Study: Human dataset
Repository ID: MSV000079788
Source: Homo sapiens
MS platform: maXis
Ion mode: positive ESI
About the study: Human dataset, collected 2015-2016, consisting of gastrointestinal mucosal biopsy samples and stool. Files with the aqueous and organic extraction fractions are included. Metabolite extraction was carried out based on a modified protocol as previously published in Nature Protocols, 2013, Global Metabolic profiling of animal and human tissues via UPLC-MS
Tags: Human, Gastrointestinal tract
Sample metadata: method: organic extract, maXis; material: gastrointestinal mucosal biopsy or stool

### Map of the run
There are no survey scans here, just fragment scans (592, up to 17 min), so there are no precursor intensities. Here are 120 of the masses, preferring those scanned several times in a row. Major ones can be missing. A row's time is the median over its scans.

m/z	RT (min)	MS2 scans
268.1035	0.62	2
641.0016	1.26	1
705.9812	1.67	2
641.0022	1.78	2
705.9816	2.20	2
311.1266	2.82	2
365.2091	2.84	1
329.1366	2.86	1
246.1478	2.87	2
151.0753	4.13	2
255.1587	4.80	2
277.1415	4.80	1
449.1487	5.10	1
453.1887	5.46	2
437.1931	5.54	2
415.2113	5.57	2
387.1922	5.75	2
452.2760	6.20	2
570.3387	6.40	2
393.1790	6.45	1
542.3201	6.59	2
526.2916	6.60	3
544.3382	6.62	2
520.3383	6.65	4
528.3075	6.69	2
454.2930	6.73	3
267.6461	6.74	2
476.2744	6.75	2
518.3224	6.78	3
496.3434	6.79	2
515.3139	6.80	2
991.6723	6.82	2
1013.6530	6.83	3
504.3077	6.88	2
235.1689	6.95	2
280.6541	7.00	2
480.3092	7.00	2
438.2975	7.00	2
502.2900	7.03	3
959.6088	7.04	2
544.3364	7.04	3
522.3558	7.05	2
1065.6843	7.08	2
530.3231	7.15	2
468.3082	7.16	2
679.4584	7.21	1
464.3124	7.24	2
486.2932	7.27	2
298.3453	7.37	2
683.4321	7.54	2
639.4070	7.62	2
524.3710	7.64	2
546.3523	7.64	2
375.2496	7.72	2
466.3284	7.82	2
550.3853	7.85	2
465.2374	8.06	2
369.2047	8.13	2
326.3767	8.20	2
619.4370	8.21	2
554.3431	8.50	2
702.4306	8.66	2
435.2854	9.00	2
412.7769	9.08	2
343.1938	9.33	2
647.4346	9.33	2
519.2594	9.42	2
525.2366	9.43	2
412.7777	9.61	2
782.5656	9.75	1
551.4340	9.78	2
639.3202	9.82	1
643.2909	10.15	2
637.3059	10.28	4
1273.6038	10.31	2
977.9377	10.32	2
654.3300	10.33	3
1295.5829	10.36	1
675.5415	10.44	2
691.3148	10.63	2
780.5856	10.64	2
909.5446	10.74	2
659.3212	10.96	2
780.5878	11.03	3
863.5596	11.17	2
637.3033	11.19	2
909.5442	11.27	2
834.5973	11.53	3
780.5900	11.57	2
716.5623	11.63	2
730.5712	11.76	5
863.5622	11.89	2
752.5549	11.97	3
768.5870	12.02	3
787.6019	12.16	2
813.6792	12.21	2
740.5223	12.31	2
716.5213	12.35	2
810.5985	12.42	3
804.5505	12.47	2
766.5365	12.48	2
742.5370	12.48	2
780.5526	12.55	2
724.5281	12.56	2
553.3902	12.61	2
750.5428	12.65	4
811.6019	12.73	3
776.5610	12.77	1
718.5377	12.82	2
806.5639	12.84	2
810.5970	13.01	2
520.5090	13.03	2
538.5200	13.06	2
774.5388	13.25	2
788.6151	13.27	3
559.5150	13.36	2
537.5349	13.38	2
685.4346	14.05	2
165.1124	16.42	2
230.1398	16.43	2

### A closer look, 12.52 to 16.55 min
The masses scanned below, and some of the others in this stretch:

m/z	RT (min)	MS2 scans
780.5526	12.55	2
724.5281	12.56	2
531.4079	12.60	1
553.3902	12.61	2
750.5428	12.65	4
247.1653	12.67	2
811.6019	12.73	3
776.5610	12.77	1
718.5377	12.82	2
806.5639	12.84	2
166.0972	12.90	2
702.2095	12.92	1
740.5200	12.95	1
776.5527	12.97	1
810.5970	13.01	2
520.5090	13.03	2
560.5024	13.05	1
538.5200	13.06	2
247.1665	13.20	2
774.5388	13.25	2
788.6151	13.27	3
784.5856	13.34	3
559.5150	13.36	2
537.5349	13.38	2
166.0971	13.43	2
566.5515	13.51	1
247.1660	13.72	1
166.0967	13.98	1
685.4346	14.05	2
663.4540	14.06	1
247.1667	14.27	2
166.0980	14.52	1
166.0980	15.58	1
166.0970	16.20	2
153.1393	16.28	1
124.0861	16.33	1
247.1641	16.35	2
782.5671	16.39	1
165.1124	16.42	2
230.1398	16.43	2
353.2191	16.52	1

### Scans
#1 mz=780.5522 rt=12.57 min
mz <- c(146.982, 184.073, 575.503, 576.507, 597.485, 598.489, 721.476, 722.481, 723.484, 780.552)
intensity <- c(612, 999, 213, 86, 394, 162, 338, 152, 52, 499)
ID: Best ion formula, uncertain: C42H80NNaO8P+. Confidence 0.62.
Peak formulas, by exact mass: 146.982: C2H5NaO4P+; 721.476: C39H71NaO8P+ loss of C3H9N; 780.552: C42H80NNaO8P+ precursor

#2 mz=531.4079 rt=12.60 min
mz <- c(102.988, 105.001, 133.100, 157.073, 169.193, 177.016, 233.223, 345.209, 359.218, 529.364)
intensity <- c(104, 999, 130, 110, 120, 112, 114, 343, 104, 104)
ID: Likely formula C30H58O5S ([M+H]+, ion C30H59O5S+). Confidence 0.78.
Peak formulas, by exact mass: 105.001: C3H5O2S+; 133.100: C10H13+; 345.209: C18H33O4S+ loss of C12H26O
Ranked candidates for C30H58O5S [M+H]+: Didodecyl 3,3'-sulphinylbispropionate, CCCCCCCCCCCCOC(=O)CC[S+]([O-])CCC(=O)OCCCCCCCCCCCC 43%; CCCCCCCCCCCCOC(=O)CCSCCC(=O)OCCCCCCC(O)CCCCC 3%; not listed 54%

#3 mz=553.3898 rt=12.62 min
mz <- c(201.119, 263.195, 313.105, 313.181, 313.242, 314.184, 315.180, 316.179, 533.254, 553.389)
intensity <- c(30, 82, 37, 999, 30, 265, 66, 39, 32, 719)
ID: Comes out with scan 2, and the two masses fit one molecule, C30H58O5S, as [M+H]+ there and [M+Na]+ here. So this ion is probably C30H58NaO5S+.
Ranked candidates for C30H58O5S [M+Na]+: Didodecyl 3,3'-sulphinylbispropionate, CCCCCCCCCCCCOC(=O)CC[S+]([O-])CCC(=O)OCCCCCCCCCCCC 26%; not listed 74%

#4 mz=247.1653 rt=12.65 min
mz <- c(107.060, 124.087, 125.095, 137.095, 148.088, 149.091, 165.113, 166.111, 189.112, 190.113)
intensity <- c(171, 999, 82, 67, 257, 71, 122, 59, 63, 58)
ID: Best ion formula, uncertain: C12H19N6+. Confidence 0.74.
Peak formulas, by exact mass: 107.060: C6H7N2+ loss of C6H12N4; 124.087: C6H10N3+ loss of C6H9N3; 148.088: C8H10N3+ loss of C4H9N3; 165.113: C8H13N4+ loss of C4H6N2; 189.112: C10H13N4+ loss of C2H6N2

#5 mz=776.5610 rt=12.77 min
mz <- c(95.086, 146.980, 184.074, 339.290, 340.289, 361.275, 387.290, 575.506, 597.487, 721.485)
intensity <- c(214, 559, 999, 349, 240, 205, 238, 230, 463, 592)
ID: Best ion formula, uncertain: C45H79NO7P+. This scan alone may not settle the call. Confidence 0.65.
Peak formulas, by exact mass: 95.086: C7H11+; 339.290: C21H39O3+; 361.275: C23H37O3+; 387.290: C25H39O3+

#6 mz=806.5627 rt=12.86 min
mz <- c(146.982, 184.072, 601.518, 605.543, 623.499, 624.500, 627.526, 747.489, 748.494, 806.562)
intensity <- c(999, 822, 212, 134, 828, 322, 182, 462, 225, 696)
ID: Best ion formula, uncertain: C44H82NNaO8P+. Confidence 0.74. Class: Glycerophospholipids.
Peak formulas, by exact mass: 146.982: C2H5NaO4P+; 747.489: C41H73NaO8P+ loss of C3H9N; 806.562: C44H82NNaO8P+ precursor

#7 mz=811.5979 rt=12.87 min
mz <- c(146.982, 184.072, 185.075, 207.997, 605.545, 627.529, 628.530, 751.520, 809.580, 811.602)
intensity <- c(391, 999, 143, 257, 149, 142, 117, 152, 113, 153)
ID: Tentatively the lipid PC 38:4 (C46H84NO8P, [M+H]+). What was isolated is the M+1 isotope of that ion. Confidence 0.60.

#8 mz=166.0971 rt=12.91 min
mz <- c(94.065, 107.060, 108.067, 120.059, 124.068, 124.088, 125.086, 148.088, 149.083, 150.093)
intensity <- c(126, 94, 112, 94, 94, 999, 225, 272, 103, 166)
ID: Likely formula C8H11N3O ([M+H]+, ion C8H12N3O+).

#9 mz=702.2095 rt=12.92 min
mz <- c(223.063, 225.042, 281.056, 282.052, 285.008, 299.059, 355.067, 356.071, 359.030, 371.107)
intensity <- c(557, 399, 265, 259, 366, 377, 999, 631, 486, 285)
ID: Reads as siloxane background ion. Confidence 0.95.

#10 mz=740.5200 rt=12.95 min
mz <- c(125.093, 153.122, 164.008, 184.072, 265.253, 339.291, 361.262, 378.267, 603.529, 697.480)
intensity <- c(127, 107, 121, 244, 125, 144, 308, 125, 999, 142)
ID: Likely formula C41H74NO8P ([M+H]+, ion C41H75NO8P+). Confidence 0.74. Class: Glycerophospholipids.
Peak formulas, by exact mass: 265.253: C18H33O+; 339.291: C21H39O3+; 697.480: C39H70O8P+ loss of C2H5N

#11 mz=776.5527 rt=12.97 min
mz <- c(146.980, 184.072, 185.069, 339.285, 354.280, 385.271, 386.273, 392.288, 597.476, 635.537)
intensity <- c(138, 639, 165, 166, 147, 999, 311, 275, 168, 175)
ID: Best ion formula, uncertain: C45H79NO7P+. Confidence 0.74. Class: Glycerophospholipids.

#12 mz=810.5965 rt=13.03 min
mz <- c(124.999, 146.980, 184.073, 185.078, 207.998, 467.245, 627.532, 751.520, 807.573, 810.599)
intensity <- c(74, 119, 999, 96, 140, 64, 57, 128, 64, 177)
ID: Likely the lipid PC 38:4 (C46H84NO8P, [M+H]+). Confidence 0.83.
Peak formulas, by exact mass: 124.999: C2H6O4P+; 627.532: C41H71O4+ loss of C5H14NO4P; 810.599: C46H85NO8P+ precursor

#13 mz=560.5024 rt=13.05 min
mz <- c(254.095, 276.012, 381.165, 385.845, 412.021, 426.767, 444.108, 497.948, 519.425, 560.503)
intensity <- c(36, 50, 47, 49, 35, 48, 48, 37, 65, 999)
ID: The ion is C34H67NNaO3+. This ion alone may not settle the call.

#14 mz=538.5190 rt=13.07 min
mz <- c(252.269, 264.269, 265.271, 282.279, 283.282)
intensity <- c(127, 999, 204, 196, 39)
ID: Fragments are those of a ceramide. Mass fits Cer 18:1;O2/16:0, C34H67NO3, as [M+H]+.
Peak formulas, by exact mass: 252.269: C17H34N+; 264.269: C18H34N+; 282.279: C18H36NO+

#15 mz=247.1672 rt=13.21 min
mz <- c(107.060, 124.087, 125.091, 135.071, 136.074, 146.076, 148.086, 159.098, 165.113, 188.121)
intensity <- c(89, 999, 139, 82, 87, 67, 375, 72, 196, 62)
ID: Best ion formula, uncertain: C12H19N6+. This scan alone may not settle the call. Confidence 0.89.
Peak formulas, by exact mass: 107.060: C6H7N2+ loss of C6H12N4; 124.087: C6H10N3+ loss of C6H9N3; 148.086: C8H10N3+ loss of C4H9N3; 165.113: C8H13N4+ loss of C4H6N2

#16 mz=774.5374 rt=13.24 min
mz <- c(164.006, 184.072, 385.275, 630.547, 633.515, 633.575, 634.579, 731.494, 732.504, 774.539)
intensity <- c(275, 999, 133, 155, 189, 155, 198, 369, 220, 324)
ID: Best ion formula, uncertain: C45H77NO7P+. Confidence 0.89. Class: Glycerophospholipids. This scan alone may not settle the call.
Peak formulas, by exact mass: 385.275: C25H37O3+; 630.547: C40H72NO4+ loss of C5H5O3P; 774.539: C45H77NO7P+ precursor

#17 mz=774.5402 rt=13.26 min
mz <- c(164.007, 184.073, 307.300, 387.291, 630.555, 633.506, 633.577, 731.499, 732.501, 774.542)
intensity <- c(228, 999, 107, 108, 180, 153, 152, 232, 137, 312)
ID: The ion is C43H78NNaO7P+. Confidence 0.94. Class: Glycerophospholipids. This ion alone may not settle the call.
Peak formulas, by exact mass: 164.007: C2H8NNaO4P+; 307.300: C21H39O+; 387.291: C25H39O3+; 731.499: C41H73NaO7P+ loss of C2H5N; 774.542: C43H78NNaO7P+ precursor

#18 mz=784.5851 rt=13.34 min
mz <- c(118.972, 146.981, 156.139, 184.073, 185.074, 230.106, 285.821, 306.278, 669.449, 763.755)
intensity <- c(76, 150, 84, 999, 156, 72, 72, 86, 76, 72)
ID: Likely the lipid PC 36:3 (C44H82NO8P, [M+H]+). Confidence 0.83.
Peak formulas, by exact mass: 156.139: C9H18NO+; 306.278: C20H36NO+; 669.449: C37H66O8P+ loss of C7H17N

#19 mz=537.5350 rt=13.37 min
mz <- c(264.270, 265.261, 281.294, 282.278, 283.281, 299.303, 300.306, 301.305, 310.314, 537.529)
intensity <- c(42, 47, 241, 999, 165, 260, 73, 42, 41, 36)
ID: Tentatively N-[2-(hexadecanoylamino)ethyl]hexadecanamide, CCCCCCCCCCCCCCCC(=O)NCCNC(=O)CCCCCCCCCCCCCCC or a related isomer (C34H68N2O2, [M+H]+). This scan alone may not settle the call. Confidence 0.51.
Peak formulas, by exact mass: 264.270: C18H34N+; 281.294: C18H37N2+; 282.278: C18H36NO+; 537.529: C34H69N2O2+ precursor

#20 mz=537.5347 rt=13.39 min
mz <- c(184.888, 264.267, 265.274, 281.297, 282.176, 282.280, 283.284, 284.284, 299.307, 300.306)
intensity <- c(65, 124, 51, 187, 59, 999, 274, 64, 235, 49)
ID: Best ion formula, uncertain: C34H69N2O2+. This spectrum alone may not be enough to confirm it. Confidence 0.70.
Peak formulas, by exact mass: 264.267: C18H34N+; 281.297: C18H37N2+; 282.280: C18H36NO+; 299.307: C18H39N2O+
Ranked candidates for C34H68N2O2 [M+H]+: N-[2-(hexadecanoylamino)ethyl]hexadecanamide, CCCCCCCCCCCCCCCC(=O)NCCNC(=O)CCCCCCCCCCCCCCC 42%; not listed 58%

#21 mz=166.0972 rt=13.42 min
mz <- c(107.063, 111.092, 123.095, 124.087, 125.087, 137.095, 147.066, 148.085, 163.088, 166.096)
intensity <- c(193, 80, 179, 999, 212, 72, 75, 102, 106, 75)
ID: Likely formula C8H11N3O ([M+H]+, ion C8H12N3O+). This scan alone may not settle the call. Confidence 0.81.
Peak formulas, by exact mass: 111.092: C6H11N2+ loss of C2HNO; 124.087: C6H10N3+ loss of C2H2O; 166.096: C8H12N3O+ precursor

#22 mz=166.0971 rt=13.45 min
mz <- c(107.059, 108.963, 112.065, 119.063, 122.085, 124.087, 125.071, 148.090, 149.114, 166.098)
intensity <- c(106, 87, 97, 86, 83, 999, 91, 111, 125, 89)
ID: Likely formula C8H11N3O ([M+H]+, ion C8H12N3O+). Confidence 0.72.
Peak formulas, by exact mass: 107.059: C6H7N2+ loss of C2H5NO; 124.087: C6H10N3+ loss of C2H2O; 125.071: C6H9N2O+ loss of C2H3N; 166.098: C8H12N3O+ precursor
Ranked candidates for C8H11N3O [M+H]+: CC(=O)Nc1cc(C)cc(N)n1 (in silico) 5%; CC(=O)Nc1ccc(C)c(N)n1 (in silico) 4%; CC(=O)Nc1nc(N)ccc1C (in silico) 3%; not listed 88%

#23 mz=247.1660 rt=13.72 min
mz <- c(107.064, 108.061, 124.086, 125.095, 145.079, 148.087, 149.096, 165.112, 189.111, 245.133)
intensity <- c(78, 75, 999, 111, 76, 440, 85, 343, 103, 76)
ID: Best ion formula, uncertain: C11H23N2O4+. This scan alone may not settle the call. Some main peaks are unassigned, so the spectrum may be mixed.

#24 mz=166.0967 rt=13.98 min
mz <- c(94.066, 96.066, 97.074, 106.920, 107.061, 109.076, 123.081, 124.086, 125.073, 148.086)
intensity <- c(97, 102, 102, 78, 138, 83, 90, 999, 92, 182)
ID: Likely formula C8H11N3O ([M+H]+, ion C8H12N3O+). Confidence 0.80.
Peak formulas, by exact mass: 94.066: C6H8N+ loss of C2H4N2O; 107.061: C6H7N2+ loss of C2H5NO; 109.076: C6H9N2+ loss of C2H3NO; 124.086: C6H10N3+ loss of C2H2O; 148.086: C8H10N3+ loss of H2O
Ranked candidates for C8H11N3O [M+H]+: CC(=O)Nc1cc(C)cc(N)n1 (in silico) 5%; CC(=O)Nc1c(N)cccc1N (in silico) 4%; CC(=O)Nc1ccc(C)c(N)n1 (in silico) 4%; not listed 87%

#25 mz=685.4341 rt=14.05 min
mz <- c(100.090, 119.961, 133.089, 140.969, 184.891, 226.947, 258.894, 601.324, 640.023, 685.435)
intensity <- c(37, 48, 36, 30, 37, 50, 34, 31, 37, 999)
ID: The ion is C42H63NaO4P+. This ion alone may not settle the call.

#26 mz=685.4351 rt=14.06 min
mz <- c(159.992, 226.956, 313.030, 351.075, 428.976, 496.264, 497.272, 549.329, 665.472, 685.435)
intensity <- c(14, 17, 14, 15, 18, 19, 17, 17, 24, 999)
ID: The ion is C42H63NaO4P+. This ion alone may not settle the call.

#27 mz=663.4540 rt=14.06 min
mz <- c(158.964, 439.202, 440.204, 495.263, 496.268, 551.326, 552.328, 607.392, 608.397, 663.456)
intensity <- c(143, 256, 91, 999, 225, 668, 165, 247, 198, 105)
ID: Likely Tris(2,4-di-tert-butylphenyl)phosphate, CC(C)(C)c1ccc(OP(=O)(Oc2ccc(C(C)(C)C)cc2C(C)(C)C)Oc2ccc(C(C)(C)C)cc2C(C)(C)C)c(C(C)(C)C)c1 or a close isomer (C42H63O4P, [M+H]+). Confidence 0.71. Class: Organic phosphoric acids and derivatives.
Peak formulas, by exact mass: 439.202: C26H32O4P+; 495.263: C30H40O4P+ loss of C12H24; 551.326: C34H48O4P+ loss of C8H16; 607.392: C38H56O4P+ loss of C4H8; 663.456: C42H64O4P+ precursor
Ranked candidates for C42H63O4P [M+H]+: Tris(2,4-di-tert-butylphenyl)phosphate, CC(C)(C)c1ccc(OP(=O)(Oc2ccc(C(C)(C)C)cc2C(C)(C)C)Oc2ccc(C(C)(C)C)cc2C(C)(C)C)c(C(C)(C)C)c1 40%; not listed 60%

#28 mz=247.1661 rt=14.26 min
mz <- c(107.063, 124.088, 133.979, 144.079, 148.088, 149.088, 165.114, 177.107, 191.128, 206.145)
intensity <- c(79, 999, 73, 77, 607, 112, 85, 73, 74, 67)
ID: The ion is C12H19N6+. This scan alone may not settle the call. Confidence 0.95.
Peak formulas, by exact mass: 124.088: C6H10N3+ loss of C6H9N3; 148.088: C8H10N3+ loss of C4H9N3; 165.114: C8H13N4+ loss of C4H6N2; 191.128: C10H15N4+ loss of C2H4N2

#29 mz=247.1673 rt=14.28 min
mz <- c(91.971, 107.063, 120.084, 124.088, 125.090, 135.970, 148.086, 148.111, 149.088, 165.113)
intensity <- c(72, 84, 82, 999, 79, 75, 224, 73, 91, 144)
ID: The ion is C16H23O2+. This scan alone may not settle the call. Confidence 0.95.

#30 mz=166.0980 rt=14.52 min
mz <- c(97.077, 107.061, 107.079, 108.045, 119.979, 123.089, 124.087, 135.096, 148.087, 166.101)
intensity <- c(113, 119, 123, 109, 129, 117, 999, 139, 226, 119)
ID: Best ion formula, uncertain: C8H12N3O+. This scan alone may not settle the call. Confidence 0.66.
Peak formulas, by exact mass: 97.077: C5H9N2+ loss of C3H3NO; 107.061: C6H7N2+ loss of C2H5NO; 108.045: C6H6NO+ loss of C2H6N2; 124.087: C6H10N3+ loss of C2H2O; 148.087: C8H10N3+ loss of H2O

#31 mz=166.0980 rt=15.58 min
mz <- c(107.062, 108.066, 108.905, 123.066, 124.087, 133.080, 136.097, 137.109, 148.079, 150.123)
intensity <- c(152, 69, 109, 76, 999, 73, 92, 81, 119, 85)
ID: Losses from the precursor: C2H2O to 124.087.

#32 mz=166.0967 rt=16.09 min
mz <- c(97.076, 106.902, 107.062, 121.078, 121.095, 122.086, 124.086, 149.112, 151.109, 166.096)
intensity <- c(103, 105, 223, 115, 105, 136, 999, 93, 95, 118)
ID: Likely formula C8H11N3O ([M+H]+, ion C8H12N3O+). This scan alone may not settle the call. Confidence 0.79.
Peak formulas, by exact mass: 97.076: C5H9N2+ loss of C3H3NO; 124.086: C6H10N3+ loss of C2H2O; 166.096: C8H12N3O+ precursor

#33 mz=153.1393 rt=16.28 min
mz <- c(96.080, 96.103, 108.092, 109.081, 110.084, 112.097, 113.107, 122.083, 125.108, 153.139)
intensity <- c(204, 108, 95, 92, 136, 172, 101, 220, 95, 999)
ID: The ion is C9H17N2+. This scan alone may not settle the call.

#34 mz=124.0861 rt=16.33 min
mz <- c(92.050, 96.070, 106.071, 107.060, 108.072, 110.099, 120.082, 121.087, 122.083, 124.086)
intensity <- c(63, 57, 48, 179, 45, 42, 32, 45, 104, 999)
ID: Best ion formula, uncertain: C6H10N3+. This scan alone may not settle the call.

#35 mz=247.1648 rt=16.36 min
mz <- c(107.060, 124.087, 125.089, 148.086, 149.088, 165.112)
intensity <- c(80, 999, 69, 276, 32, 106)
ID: Best ion formula, uncertain: C12H19N6+. Confidence 0.74.
Peak formulas, by exact mass: 107.060: C6H7N2+ loss of C6H12N4; 124.087: C6H10N3+ loss of C6H9N3; 148.086: C8H10N3+ loss of C4H9N3; 165.112: C8H13N4+ loss of C4H6N2

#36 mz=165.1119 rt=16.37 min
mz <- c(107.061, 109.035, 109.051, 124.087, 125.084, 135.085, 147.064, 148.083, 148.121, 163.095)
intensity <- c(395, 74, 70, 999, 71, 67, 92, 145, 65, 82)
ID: The ion is C8H13N4+. This scan alone may not settle the call. Confidence 0.93.
Peak formulas, by exact mass: 107.061: C6H7N2+ loss of C2H6N2; 109.051: C4H5N4+ loss of C4H8; 124.087: C6H10N3+ loss of C2H3N

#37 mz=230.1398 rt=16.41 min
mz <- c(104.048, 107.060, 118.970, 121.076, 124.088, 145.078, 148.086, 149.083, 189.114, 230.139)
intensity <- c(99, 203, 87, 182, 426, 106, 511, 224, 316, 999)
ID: The ion is C12H16N5+. Confidence 0.98. Class: Diazines. This scan alone may not settle the call.
Peak formulas, by exact mass: 107.060: C6H7N2+ loss of C6H9N3; 121.076: C7H9N2+ loss of C5H7N3; 124.088: C6H10N3+ loss of C6H6N2; 148.086: C8H10N3+ loss of C4H6N2; 149.083: C7H9N4+ loss of C5H7N; 189.114: C10H13N4+ loss of C2H3N; 230.139: C12H16N5+ precursor

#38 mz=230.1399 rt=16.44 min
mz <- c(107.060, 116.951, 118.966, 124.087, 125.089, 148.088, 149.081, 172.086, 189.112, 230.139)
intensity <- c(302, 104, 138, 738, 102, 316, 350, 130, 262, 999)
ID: The ion is C12H16N5+. Confidence 0.98. Class: Diazines. This scan alone may not settle the call.
Peak formulas, by exact mass: 107.060: C6H7N2+ loss of C6H9N3; 124.087: C6H10N3+ loss of C6H6N2; 148.088: C8H10N3+ loss of C4H6N2; 149.081: C7H9N4+ loss of C5H7N; 172.086: C10H10N3+ loss of C2H6N2; 189.112: C10H13N4+ loss of C2H3N; 230.139: C12H16N5+ precursor

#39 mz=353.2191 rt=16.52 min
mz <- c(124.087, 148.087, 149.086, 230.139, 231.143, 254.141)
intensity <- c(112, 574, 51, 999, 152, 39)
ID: Candidate ion formulas, none certain: C22H29N2O2+, score 0.10.

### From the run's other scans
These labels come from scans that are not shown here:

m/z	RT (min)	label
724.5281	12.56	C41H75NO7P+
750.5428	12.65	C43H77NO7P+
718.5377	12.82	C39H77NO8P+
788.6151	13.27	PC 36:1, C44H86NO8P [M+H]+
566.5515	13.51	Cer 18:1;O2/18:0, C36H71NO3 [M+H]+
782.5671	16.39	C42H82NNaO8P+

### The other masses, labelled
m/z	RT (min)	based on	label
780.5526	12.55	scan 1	tentatively C42H80NNaO8P+
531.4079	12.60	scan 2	probably C30H58O5S [M+H]+
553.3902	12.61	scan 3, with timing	probably [M+Na]+ of the molecule that gives 531.4079 (C30H58O5S)
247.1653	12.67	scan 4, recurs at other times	tentatively C12H19N6+ (perhaps background, or a peak's tail)
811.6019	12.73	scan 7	perhaps an isotope peak of C46H85NO8P+
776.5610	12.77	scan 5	tentatively C45H79NO7P+
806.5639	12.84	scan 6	tentatively C44H82NNaO8P+
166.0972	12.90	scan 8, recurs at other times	probably C8H11N3O [M+H]+ (perhaps background, or a peak's tail)
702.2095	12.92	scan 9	probably a siloxane background ion
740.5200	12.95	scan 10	probably C41H74NO8P [M+H]+
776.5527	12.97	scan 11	tentatively C45H79NO7P+
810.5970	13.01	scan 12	likely PC 38:4, C46H84NO8P [M+H]+
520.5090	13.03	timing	probably [M+H-H2O]+ of the molecule that gives 538.5200 (Cer 18:1;O2/16:0)
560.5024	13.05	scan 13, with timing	probably [M+Na]+ of the molecule that gives 538.5200 (Cer 18:1;O2/16:0)
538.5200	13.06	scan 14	Cer 18:1;O2/16:0, C34H67NO3 [M+H]+
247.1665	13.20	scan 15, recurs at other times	tentatively C12H19N6+ (perhaps background, or a peak's tail)
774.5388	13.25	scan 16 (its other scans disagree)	tentatively C45H77NO7P+
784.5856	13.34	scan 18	likely PC 36:3, C44H82NO8P [M+H]+
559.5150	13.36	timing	probably [M+Na]+ of the molecule that gives 537.5349 (tentatively N-[2-(hexadecanoylamino)ethyl]hexadecanamide or an isomer), usually a lab contaminant
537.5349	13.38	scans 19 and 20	tentatively N-[2-(hexadecanoylamino)ethyl]hexadecanamide or an isomer, C34H68N2O2 [M+H]+, usually a lab contaminant
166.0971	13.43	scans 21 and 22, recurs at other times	probably C8H11N3O [M+H]+ (perhaps background, or a peak's tail)
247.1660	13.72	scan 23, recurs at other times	tentatively C11H23N2O4+ (the spectrum may be mixed) (perhaps background, or a peak's tail)
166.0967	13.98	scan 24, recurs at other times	probably C8H11N3O [M+H]+ (perhaps background, or a peak's tail)
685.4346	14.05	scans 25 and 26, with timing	probably [M+Na]+ of the molecule that gives 663.4540 (likely Tris(2,4-di-tert-butylphenyl)phosphate or an isomer), usually a lab contaminant
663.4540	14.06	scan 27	likely Tris(2,4-di-tert-butylphenyl)phosphate or an isomer, C42H63O4P [M+H]+, usually a lab contaminant
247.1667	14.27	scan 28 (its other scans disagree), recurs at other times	probably C12H19N6+ (perhaps background, or a peak's tail)
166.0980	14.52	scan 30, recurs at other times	tentatively C8H12N3O+ (perhaps background, or a peak's tail)
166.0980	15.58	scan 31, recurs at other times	no label (perhaps background, or a peak's tail)
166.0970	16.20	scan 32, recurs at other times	probably C8H11N3O [M+H]+ (perhaps background, or a peak's tail)
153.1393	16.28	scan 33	probably C9H17N2+
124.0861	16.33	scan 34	tentatively C6H10N3+
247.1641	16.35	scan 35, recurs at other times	tentatively C12H19N6+ (perhaps background, or a peak's tail)
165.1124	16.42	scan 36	probably C8H13N4+
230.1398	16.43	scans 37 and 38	probably C12H16N5+
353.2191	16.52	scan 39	no label

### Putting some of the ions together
- At 12.60 min, 2 masses probably come from one molecule, C30H58O5S: 531.4079 [M+H]+ and 553.3902 [M+Na]+.
- At 13.06 min, 3 masses probably come from one molecule, Cer 18:1;O2/16:0 (C34H67NO3): 538.5200 [M+H]+, 560.5024 [M+Na]+ and 520.5090 [M+H-H2O]+.
- At 13.38 min, 2 masses probably come from one molecule, tentatively N-[2-(hexadecanoylamino)ethyl]hexadecanamide or an isomer (C34H68N2O2), usually a lab contaminant: 537.5349 [M+H]+ and 559.5150 [M+Na]+.
- At 14.06 min, 2 masses probably come from one molecule, likely Tris(2,4-di-tert-butylphenyl)phosphate or an isomer (C42H63O4P), usually a lab contaminant: 663.4540 [M+H]+ and 685.4346 [M+Na]+.